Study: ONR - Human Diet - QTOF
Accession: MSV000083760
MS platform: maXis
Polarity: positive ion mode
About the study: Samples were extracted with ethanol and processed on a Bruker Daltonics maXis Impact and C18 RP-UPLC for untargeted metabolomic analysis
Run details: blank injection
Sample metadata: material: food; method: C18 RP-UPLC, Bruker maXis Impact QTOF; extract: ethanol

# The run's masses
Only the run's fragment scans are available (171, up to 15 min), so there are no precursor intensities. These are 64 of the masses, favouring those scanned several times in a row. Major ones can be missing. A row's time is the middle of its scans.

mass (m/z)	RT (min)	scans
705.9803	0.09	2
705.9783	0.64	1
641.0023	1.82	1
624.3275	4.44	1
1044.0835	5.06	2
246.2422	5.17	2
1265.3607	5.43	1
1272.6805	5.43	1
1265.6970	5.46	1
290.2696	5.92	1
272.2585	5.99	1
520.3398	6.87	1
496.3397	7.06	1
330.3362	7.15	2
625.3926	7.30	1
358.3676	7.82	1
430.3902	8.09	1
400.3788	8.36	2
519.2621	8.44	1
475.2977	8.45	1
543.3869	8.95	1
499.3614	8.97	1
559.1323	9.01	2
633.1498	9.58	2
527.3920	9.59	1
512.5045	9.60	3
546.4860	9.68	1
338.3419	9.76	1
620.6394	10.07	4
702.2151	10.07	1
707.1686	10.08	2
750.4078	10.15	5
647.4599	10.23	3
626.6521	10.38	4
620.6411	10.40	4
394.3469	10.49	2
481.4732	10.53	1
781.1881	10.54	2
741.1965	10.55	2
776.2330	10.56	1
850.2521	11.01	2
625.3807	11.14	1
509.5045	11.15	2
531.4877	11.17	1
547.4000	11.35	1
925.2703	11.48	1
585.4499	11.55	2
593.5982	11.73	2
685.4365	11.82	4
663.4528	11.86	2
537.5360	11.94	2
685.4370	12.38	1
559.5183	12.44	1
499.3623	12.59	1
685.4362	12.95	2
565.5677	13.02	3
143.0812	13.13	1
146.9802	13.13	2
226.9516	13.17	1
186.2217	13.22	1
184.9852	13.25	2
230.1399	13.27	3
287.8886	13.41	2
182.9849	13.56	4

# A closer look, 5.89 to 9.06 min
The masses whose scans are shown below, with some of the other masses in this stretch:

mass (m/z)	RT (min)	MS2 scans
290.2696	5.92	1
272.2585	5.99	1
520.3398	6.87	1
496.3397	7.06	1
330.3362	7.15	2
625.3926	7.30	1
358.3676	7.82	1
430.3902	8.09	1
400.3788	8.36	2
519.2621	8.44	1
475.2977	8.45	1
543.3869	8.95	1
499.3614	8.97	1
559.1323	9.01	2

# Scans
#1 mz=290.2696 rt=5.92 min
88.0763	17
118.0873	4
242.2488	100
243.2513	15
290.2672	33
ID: Tentative composition C16H36NO3+. (p = 0.50).
Structure candidates for C16H36NO3 [M]+, most likely first: 0.43 dodecyl-hydroxy-bis(2-hydroxyethyl)azanium, CCCCCCCCCCCC[N+](O)(CCO)CCO; 0.57 something else
Peak formulas, by exact mass: 290.2672: C16H36NO3+ (precursor); 242.2488: C15H32NO+; 88.0763: C4H10NO+

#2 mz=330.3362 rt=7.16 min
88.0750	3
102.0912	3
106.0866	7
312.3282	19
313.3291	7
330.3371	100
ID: The ion is C20H44NO2+.

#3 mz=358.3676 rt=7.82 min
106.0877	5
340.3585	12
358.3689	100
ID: The ion is C22H48NO2+. A better scan would help confirm this. (p = 0.98).
Structure candidates for C22H44O2 [M+NH4]+, most likely first: 0.29 behenic-acid, CCCCCCCCCCCCCCCCCCCCCC(=O)O; 0.71 something else
Peak formulas, by exact mass: 358.3689: C22H48NO2+ (precursor); 340.3585: C22H46NO+

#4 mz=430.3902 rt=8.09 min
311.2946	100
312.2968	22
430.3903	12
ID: Tentative composition C25H52NO4+. (p = 0.80).
Structure candidates, most likely first: 0.23 bis(2-hydroxyethyl)-methyl-(2-octadecanoyloxyethyl)azanium, CCCCCCCCCCCCCCCCCC(=O)OCC[N+](C)(CCO)CCO as [M]+; 0.07 2-(2-prop-2-enoxyethoxy)ethyl octadecanoate, C=CCOCCOCCOC(=O)CCCCCCCCCCCCCCCCC as [M+NH4]+; 0.70 something else
Peak formulas, by exact mass: 430.3903: C25H52NO4+ (precursor); 311.2946: C20H39O2+

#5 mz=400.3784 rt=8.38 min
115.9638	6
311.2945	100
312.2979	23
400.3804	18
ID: Tentative composition C24H50NO3+. (p = 0.90).
Structure candidates for C24H50NO3 [M]+, most likely first: 0.42 2-hydroxyethyl-dimethyl-(2-octadecanoyloxyethyl)azanium, CCCCCCCCCCCCCCCCCC(=O)OCC[N+](C)(C)CCO; 0.58 something else
Peak formulas, by exact mass: 400.3804: C24H50NO3+ (precursor); 311.2945: C20H39O2+

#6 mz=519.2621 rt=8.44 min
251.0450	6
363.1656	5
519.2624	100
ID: Tentative composition C24H40N4NaO5S+. This ion alone may not settle the call. (p = 0.69)

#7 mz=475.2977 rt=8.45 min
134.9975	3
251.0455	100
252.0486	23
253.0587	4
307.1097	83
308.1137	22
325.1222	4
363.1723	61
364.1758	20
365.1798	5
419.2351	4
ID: Tentative composition C28H44O4P+. A better scan would help confirm this.

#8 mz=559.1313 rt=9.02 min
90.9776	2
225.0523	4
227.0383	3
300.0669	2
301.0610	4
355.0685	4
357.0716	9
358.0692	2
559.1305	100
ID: Likely siloxane background ion. A better scan would help confirm this. (p = 0.93)

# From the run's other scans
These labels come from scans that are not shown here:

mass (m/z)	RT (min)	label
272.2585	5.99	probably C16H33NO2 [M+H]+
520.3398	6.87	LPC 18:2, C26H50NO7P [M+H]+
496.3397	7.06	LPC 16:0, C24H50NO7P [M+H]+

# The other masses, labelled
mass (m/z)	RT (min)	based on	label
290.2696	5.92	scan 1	tentatively C16H36NO3+
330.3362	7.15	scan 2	probably C20H44NO2+
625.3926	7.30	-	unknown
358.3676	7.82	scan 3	probably C22H48NO2+
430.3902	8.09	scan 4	tentatively C25H52NO4+
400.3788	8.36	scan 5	tentatively C24H50NO3+
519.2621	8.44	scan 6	tentatively C24H40N4NaO5S+
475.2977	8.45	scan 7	tentatively C28H44O4P+
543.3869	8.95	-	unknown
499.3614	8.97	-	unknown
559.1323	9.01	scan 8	probably a siloxane background ion